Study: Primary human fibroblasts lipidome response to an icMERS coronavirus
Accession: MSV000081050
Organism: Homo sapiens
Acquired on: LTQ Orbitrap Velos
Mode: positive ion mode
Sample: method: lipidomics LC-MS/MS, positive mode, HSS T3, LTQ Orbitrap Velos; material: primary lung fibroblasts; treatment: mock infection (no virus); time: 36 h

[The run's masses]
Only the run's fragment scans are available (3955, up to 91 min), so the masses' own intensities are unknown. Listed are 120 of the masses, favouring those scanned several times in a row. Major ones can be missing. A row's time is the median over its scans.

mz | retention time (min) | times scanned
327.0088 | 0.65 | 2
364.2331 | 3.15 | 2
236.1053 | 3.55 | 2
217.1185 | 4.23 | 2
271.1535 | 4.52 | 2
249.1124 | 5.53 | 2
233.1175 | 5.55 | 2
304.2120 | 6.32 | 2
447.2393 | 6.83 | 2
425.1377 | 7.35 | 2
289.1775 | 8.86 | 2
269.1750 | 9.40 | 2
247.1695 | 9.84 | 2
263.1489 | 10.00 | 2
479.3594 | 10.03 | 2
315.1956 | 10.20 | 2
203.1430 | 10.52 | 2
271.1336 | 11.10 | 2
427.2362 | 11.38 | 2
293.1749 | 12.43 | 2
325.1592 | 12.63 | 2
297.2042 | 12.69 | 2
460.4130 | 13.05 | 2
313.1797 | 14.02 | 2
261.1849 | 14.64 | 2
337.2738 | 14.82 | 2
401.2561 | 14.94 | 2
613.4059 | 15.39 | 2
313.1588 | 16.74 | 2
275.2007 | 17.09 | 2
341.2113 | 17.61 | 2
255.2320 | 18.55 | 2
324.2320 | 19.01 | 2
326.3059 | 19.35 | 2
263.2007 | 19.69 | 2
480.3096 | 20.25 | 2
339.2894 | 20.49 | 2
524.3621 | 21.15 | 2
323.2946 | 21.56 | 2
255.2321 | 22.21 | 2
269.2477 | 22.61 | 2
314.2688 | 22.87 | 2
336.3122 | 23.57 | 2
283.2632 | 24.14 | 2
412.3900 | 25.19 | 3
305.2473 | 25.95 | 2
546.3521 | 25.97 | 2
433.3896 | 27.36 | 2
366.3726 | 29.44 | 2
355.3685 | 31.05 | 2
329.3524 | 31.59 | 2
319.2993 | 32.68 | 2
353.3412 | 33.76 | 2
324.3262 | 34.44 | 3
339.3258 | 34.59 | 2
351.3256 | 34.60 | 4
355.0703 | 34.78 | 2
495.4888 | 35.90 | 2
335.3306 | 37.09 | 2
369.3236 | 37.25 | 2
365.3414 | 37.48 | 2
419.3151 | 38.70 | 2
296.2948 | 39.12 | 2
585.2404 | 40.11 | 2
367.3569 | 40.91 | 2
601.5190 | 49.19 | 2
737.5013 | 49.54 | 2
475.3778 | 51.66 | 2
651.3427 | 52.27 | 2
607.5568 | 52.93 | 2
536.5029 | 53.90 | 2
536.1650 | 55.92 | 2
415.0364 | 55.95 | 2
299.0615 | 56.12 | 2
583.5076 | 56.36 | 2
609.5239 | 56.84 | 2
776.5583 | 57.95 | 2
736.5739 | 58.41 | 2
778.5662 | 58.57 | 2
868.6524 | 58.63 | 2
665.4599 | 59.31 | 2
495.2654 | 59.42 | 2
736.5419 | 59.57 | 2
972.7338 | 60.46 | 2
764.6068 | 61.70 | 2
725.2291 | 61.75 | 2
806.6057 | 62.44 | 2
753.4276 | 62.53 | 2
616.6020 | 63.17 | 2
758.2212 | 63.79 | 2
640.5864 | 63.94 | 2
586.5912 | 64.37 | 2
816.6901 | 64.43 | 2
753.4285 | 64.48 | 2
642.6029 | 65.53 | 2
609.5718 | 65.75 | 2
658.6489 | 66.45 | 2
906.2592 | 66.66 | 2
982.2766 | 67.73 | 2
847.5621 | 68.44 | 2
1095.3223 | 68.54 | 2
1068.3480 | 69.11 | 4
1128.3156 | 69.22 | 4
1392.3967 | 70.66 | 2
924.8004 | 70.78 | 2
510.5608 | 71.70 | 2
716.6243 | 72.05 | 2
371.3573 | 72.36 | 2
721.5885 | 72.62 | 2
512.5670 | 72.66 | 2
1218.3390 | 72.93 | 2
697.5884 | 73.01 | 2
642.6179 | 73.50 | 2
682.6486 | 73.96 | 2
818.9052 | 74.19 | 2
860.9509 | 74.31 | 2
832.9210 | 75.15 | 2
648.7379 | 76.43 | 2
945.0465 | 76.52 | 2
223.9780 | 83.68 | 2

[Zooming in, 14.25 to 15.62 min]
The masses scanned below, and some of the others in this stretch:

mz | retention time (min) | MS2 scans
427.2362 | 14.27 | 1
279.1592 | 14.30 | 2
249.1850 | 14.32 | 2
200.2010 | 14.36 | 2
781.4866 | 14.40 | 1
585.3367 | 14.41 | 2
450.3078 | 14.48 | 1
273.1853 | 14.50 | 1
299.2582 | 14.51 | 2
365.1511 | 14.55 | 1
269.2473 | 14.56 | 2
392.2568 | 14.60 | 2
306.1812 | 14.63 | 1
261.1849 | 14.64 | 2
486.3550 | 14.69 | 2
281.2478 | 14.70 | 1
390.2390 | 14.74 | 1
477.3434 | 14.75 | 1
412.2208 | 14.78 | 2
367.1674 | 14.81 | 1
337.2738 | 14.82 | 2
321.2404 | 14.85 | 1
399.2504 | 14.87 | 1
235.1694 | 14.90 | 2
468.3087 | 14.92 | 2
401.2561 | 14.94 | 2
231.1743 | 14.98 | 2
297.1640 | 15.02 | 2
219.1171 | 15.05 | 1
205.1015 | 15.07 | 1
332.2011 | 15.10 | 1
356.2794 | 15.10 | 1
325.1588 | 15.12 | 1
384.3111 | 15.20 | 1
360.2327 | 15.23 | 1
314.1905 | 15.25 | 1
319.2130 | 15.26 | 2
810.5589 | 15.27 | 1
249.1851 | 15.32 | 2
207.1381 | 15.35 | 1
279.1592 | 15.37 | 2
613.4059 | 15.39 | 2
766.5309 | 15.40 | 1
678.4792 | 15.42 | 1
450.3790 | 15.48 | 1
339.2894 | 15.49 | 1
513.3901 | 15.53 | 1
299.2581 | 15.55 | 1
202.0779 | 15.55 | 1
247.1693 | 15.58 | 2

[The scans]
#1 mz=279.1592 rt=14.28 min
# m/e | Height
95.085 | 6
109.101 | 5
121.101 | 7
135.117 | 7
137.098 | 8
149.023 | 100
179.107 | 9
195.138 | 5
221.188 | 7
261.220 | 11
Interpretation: Ion C16H23O4+, likely [M+H]+ of C16H22O4; structure open. Class: Benzene and substituted derivatives.
Annotated peaks:
195.138 = C12H19O2+ (loss of C4H4O2)
179.107 = C11H15O2+ (loss of C5H8O2)
149.023 = C8H5O3+ (loss of C8H18O)
135.117 = C10H15+ (loss of C6H8O4)
121.101 = C9H13+ (loss of C7H10O4)
109.101 = C8H13+ (loss of C8H10O4)
95.085 = C7H11+ (loss of C9H12O4)

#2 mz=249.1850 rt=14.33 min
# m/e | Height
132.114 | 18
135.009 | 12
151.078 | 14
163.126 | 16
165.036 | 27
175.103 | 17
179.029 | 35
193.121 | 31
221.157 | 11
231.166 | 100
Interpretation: The ion is C16H25O2+. This scan alone may not settle the call. Some main peaks are unassigned, so the spectrum may be mixed.

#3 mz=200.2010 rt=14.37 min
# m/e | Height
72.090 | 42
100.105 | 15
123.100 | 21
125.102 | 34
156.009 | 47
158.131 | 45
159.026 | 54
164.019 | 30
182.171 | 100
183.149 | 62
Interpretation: Ion formula probably C12H26NO+. Some main peaks are unassigned, so the spectrum may be mixed.

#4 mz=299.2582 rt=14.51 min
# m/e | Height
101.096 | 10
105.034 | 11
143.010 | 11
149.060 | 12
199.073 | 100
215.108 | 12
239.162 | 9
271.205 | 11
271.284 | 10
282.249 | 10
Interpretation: Ion formula probably C18H35O3+. This scan alone may not settle the call.

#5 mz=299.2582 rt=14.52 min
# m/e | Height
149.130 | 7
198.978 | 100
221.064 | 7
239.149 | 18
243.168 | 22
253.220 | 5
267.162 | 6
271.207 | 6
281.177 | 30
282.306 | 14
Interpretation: Ion formula probably C18H35O3+. This scan alone may not settle the call. Some main peaks are unassigned, so the spectrum may be mixed.

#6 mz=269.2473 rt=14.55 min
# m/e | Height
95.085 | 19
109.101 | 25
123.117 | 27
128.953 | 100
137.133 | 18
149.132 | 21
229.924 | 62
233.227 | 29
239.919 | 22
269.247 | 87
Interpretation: Ion C17H33O2+, likely [M+H]+ of C17H32O2; structure open.

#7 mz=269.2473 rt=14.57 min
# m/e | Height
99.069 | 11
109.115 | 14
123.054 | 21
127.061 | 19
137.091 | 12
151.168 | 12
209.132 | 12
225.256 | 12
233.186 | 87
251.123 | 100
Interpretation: The ion is C17H33O2+. This scan alone may not settle the call. Some main peaks are unassigned, so the spectrum may be mixed.

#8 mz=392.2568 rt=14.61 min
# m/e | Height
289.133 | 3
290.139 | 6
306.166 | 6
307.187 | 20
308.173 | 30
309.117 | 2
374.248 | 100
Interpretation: Tentative formulas, best first: C26H34NO2+ 0.46. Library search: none.

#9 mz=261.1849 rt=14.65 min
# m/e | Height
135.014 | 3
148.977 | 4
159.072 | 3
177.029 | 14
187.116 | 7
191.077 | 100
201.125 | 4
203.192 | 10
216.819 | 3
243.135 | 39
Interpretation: The ion is C17H25O2+. This scan alone may not settle the call. Some main peaks are unassigned, so the spectrum may be mixed.

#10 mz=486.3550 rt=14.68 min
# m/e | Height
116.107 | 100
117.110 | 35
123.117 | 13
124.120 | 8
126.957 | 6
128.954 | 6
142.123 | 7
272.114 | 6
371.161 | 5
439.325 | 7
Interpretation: Low-mass fragments fit 142.123 C8H16NO+, 123.117 C9H15+, 116.107 C6H14NO+. No formula scored well. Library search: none.

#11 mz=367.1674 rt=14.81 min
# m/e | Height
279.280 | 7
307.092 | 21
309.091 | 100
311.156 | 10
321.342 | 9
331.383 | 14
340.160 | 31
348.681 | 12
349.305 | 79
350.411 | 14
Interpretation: Ion formula probably C22H19N6+. This scan alone may not settle the call.

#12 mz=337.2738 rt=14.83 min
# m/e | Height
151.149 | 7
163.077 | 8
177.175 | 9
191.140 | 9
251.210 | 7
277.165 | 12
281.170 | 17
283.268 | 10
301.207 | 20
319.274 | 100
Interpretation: The ion is C21H37O3+. This scan alone may not settle the call. Some main peaks are unassigned, so the spectrum may be mixed.

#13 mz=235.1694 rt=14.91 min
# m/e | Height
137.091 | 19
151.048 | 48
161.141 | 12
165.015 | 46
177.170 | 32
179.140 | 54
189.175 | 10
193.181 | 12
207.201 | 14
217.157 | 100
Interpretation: The ion is C15H23O2+. Some main peaks are unassigned, so the spectrum may be mixed.

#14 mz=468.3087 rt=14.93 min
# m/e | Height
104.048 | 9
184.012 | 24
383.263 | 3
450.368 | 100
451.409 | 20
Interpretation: The ion is C22H47NO7P+. This scan alone may not settle the call. Some main peaks are unassigned, so the spectrum may be mixed.

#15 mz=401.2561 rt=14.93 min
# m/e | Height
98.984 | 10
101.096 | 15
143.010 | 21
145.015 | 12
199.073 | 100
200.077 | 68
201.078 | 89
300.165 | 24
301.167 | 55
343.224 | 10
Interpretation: Ion formula probably C18H40O7P+. What was isolated is the M+2 isotope of that ion.

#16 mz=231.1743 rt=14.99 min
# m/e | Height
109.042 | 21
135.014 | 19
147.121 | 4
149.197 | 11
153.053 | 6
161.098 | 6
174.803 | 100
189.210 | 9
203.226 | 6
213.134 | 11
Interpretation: The ion is C16H23O+. This scan alone may not settle the call. Some main peaks are unassigned, so the spectrum may be mixed.

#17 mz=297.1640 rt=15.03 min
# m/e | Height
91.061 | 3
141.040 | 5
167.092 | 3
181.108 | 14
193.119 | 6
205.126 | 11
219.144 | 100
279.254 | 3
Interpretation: The ion is C23H21+. This scan alone may not settle the call. Some main peaks are unassigned, so the spectrum may be mixed.

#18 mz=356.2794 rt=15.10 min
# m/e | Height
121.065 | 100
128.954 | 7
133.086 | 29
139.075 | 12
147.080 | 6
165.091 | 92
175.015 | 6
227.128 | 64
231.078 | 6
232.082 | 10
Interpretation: [M+NH4]+ of C20H34O4; best candidate, uncertain: CC(C)(C)CC(C)(C)c1ccc(OCCOCCOCCO)cc1. Class: Benzene and substituted derivatives.
Possible structures for C20H34O4 [M+NH4]+ (probability):
63% CC(C)(C)CC(C)(C)c1ccc(OCCOCCOCCO)cc1
6% CCCCCC(C)(C)c1ccc(OCCOCCOCCO)cc1
31% other
Annotated peaks:
227.128 = C12H19O4+ (loss of C8H19N)
165.091 = C10H13O2+
147.080 = C10H11O+
139.075 = C8H11O2+
121.065 = C8H9O+

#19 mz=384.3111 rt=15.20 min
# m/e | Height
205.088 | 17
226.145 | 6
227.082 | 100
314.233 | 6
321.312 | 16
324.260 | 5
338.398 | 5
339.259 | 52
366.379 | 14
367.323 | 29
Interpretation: The ion is C22H42NO4+. This scan alone may not settle the call. Some main peaks are unassigned, so the spectrum may be mixed.

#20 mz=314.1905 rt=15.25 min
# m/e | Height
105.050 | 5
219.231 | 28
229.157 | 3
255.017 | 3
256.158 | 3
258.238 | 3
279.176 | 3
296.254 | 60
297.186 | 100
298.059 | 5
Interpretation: Ion formula probably C23H24N+. This ion alone may not settle the call. Some main peaks are unassigned, so the spectrum may be mixed.

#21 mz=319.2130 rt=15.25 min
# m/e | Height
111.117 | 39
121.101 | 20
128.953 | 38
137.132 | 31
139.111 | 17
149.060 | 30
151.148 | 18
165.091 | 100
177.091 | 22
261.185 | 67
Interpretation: Low-mass fragments fit 151.148 C11H19+, 137.132 C10H17+, 121.101 C9H13+, 111.117 C8H15+. Tentative formulas, best first: C17H27N4O2+ 0.31. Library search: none.

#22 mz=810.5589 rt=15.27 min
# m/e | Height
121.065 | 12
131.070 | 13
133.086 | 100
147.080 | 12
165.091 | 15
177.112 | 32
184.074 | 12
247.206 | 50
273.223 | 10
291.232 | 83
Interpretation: [M+NH4]+ of C41H76O14; a weak lead is CCCCCCCCCc1ccc(OCCOCCOCCOCCOCCOCCOCCOCCOCCOCCOCCOCCOCCO)cc1 or something close to it.
Possible structures for C41H76O14 [M+NH4]+ (probability):
38% CCCCCCCCCc1ccc(OCCOCCOCCOCCOCCOCCOCCOCCOCCOCCOCCOCCOCCO)cc1
6% CCC(C)CCC(CC)c1ccc(OCCOCCOCCOCCOCCOCCOCCOCCOCCOCCOCCOCCOCCO)cc1
5% CCCCCCC(C)(C)c1ccc(OCCOCCOCCOCCOCCOCCOCCOCCOCCOCCOCCOCCOCCO)cc1
4% CCCCCC(C)(CC)c1ccc(OCCOCCOCCOCCOCCOCCOCCOCCOCCOCCOCCOCCOCCO)cc1
47% other
Annotated peaks:
291.232 = C19H31O2+
247.206 = C17H27O+
177.112 = C8H17O4+
165.091 = C10H13O2+
147.080 = C10H11O+
133.086 = C6H13O3+
131.070 = C6H11O3+
121.065 = C8H9O+

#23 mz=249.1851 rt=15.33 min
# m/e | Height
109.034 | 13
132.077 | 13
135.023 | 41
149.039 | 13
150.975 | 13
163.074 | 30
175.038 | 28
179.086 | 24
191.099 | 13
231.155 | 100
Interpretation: The ion is C16H25O2+. This scan alone may not settle the call. Some main peaks are unassigned, so the spectrum may be mixed.

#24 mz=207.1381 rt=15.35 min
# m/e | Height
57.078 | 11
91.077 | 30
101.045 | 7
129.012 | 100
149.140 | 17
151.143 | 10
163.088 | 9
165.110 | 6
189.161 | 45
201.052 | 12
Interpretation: The ion is C13H19O2+. This scan alone may not settle the call. Some main peaks are unassigned, so the spectrum may be mixed.

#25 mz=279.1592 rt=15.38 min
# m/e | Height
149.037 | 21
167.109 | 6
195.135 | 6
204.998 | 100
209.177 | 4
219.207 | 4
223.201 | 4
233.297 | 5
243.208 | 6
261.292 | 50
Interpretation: The ion is C16H23O4+. This scan alone may not settle the call. Some main peaks are unassigned, so the spectrum may be mixed.

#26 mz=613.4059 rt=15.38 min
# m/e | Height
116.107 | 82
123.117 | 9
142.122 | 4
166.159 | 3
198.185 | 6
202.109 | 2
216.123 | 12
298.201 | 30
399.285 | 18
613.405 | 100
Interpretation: Ion C32H57N2O9+, likely [M+H]+ of C32H56N2O9; structure open.
Annotated peaks:
613.405 = C32H57N2O9+ precursor
399.285 = C21H39N2O5+
298.201 = C16H28NO4+
216.123 = C10H18NO4+
198.185 = C12H24NO+
142.122 = C8H16NO+
123.117 = C9H15+
116.107 = C6H14NO+

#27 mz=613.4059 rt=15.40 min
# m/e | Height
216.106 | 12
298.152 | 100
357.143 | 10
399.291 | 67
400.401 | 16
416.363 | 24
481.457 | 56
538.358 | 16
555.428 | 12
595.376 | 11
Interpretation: Ion formula probably C32H57N2O9+. This scan alone may not settle the call.

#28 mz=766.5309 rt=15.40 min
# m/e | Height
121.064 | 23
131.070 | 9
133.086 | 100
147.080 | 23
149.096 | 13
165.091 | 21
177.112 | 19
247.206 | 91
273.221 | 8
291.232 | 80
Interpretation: [M+NH4]+ of C39H72O13; a weak lead is CCCCCCCCCc1ccc(OCCOCCOCCOCCOCCOCCOCCOCCOCCOCCOCCOCCO)cc1 or something close to it. Class: Phenol ethers.
Possible structures for C39H72O13 [M+NH4]+ (probability):
36% CCCCCCCCCc1ccc(OCCOCCOCCOCCOCCOCCOCCOCCOCCOCCOCCOCCO)cc1
4% CCC(C)CCC(CC)c1ccc(OCCOCCOCCOCCOCCOCCOCCOCCOCCOCCOCCOCCO)cc1
3% CCCCCCC(C)(C)c1ccc(OCCOCCOCCOCCOCCOCCOCCOCCOCCOCCOCCOCCO)cc1
57% other
Annotated peaks:
291.232 = C19H31O2+
273.221 = C19H29O+
247.206 = C17H27O+
177.112 = C8H17O4+
165.091 = C10H13O2+
149.096 = C10H13O+
147.080 = C10H11O+
133.086 = C6H13O3+
131.070 = C6H11O3+
121.064 = C8H9O+

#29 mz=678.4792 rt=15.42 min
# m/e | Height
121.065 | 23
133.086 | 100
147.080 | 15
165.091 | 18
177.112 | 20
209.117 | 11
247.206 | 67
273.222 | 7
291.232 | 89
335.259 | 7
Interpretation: [M+NH4]+ of C35H64O11; a weak lead is CCCCCCCCCc1ccc(OCCOCCOCCOCCOCCOCCOCCOCCOCCOCCO)cc1 or something close to it. Class: Phenol ethers.
Possible structures for C35H64O11 [M+NH4]+ (probability):
34% CCCCCCCCCc1ccc(OCCOCCOCCOCCOCCOCCOCCOCCOCCOCCO)cc1
6% CC(C)CC(C)CC(C)c1ccc(OCCOCCOCCOCCOCCOCCOCCOCCOCCOCCO)cc1
6% CCC(C)CCC(CC)c1ccc(OCCOCCOCCOCCOCCOCCOCCOCCOCCOCCO)cc1
4% CCCCCCC(C)(C)c1ccc(OCCOCCOCCOCCOCCOCCOCCOCCOCCOCCO)cc1
3% CC(C)CCCCCCc1ccc(OCCOCCOCCOCCOCCOCCOCCOCCOCCOCCO)cc1
47% other
Annotated peaks:
335.259 = C21H35O3+
291.232 = C19H31O2+
273.222 = C19H29O+
247.206 = C17H27O+
209.117 = C12H17O3+
177.112 = C8H17O4+
165.091 = C10H13O2+
147.080 = C10H11O+
133.086 = C6H13O3+
121.065 = C8H9O+

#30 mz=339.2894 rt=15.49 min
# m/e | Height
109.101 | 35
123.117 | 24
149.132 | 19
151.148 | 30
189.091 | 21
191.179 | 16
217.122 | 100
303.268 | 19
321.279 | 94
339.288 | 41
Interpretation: The ion is C21H39O3+.
Annotated peaks:
339.288 = C21H39O3+ precursor
321.279 = C21H37O2+ (loss of H2O)
303.268 = C21H35O+ (loss of 2 H2O)
191.179 = C14H23+ (loss of C7H16O3)
151.148 = C11H19+ (loss of C10H20O3)
149.132 = C11H17+ (loss of C10H22O3)
123.117 = C9H15+
109.101 = C8H13+

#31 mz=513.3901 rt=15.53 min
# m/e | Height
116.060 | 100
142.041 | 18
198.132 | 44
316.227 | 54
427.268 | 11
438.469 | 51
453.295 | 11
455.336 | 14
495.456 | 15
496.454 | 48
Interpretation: The ion is C28H53N2O6+. This scan alone may not settle the call. Some main peaks are unassigned, so the spectrum may be mixed.

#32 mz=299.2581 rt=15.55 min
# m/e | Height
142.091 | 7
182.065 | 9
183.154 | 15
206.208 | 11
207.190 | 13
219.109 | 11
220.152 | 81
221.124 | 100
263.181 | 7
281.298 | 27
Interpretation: Ion formula probably C18H35O3+. Some main peaks are unassigned, so the spectrum may be mixed.

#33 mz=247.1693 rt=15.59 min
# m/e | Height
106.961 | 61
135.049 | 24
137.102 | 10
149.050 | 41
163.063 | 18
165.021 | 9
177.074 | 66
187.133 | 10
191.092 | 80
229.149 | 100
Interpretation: The ion is C16H23O2+. This scan alone may not settle the call. Some main peaks are unassigned, so the spectrum may be mixed.

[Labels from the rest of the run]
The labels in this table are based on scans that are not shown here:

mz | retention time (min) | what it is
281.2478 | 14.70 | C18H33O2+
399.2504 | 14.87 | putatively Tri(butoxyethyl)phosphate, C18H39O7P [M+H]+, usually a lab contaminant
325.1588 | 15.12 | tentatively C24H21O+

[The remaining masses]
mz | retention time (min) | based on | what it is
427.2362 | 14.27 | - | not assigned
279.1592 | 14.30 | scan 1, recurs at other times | probably C16H22O4 [M+H]+ (perhaps background, or a peak's tail)
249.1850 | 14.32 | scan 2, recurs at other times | probably C16H25O2+ (the spectrum may be mixed) (perhaps background, or a peak's tail)
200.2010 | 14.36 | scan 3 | tentatively C12H26NO+ (the spectrum may be mixed)
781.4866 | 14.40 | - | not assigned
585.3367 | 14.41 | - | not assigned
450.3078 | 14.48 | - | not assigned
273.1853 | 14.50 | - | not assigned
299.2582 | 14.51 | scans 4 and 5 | tentatively C18H35O3+
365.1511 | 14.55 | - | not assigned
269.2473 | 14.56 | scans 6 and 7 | probably C17H32O2 [M+H]+
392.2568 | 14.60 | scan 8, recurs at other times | not assigned (perhaps background, or a peak's tail)
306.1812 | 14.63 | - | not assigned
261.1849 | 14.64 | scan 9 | probably C17H25O2+ (the spectrum may be mixed)
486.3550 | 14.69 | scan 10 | not assigned
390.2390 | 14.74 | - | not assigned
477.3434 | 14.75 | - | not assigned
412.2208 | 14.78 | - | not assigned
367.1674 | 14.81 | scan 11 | tentatively C22H19N6+
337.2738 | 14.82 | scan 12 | probably C21H37O3+ (the spectrum may be mixed)
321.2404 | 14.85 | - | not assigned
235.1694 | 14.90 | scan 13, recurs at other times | probably C15H23O2+ (the spectrum may be mixed) (perhaps background, or a peak's tail)
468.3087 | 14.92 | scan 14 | probably C22H47NO7P+ (the spectrum may be mixed)
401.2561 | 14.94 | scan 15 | perhaps an isotope peak of C18H40O7P+
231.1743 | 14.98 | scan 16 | probably C16H23O+ (the spectrum may be mixed)
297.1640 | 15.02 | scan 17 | probably C23H21+ (the spectrum may be mixed)
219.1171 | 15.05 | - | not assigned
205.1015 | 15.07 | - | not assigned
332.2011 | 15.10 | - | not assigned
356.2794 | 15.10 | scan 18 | tentatively CC(C)(C)CC(C)(C)c1ccc(OCCOCCOCCO)cc1, C20H34O4 [M+NH4]+, usually a lab contaminant
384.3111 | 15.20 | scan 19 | probably C22H42NO4+ (the spectrum may be mixed)
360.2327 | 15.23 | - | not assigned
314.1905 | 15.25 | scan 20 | tentatively C23H24N+ (the spectrum may be mixed)
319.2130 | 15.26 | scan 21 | not assigned
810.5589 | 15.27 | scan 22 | tentatively CCCCCCCCCc1ccc(OCCOCCOCCOCCOCCOCCOCCOCCOCCOCCOCCOCCOCCO)cc1 or an isomer, C41H76O14 [M+NH4]+, usually a lab contaminant
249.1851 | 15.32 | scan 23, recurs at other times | probably C16H25O2+ (the spectrum may be mixed) (perhaps background, or a peak's tail)
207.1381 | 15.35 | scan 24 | probably C13H19O2+ (the spectrum may be mixed)
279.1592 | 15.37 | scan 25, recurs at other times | probably C16H23O4+ (the spectrum may be mixed) (perhaps background, or a peak's tail)
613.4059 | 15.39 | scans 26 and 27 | probably C32H56N2O9 [M+H]+
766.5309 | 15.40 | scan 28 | tentatively CCCCCCCCCc1ccc(OCCOCCOCCOCCOCCOCCOCCOCCOCCOCCOCCOCCO)cc1 or an isomer, C39H72O13 [M+NH4]+, usually a lab contaminant
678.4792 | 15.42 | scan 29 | tentatively CCCCCCCCCc1ccc(OCCOCCOCCOCCOCCOCCOCCOCCOCCOCCO)cc1 or an isomer, C35H64O11 [M+NH4]+, usually a lab contaminant
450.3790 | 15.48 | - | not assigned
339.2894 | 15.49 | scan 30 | C21H39O3+
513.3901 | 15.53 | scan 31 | probably C28H53N2O6+ (the spectrum may be mixed)
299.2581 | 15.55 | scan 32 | tentatively C18H35O3+ (the spectrum may be mixed)
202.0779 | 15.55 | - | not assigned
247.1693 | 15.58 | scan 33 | probably C16H23O2+ (the spectrum may be mixed)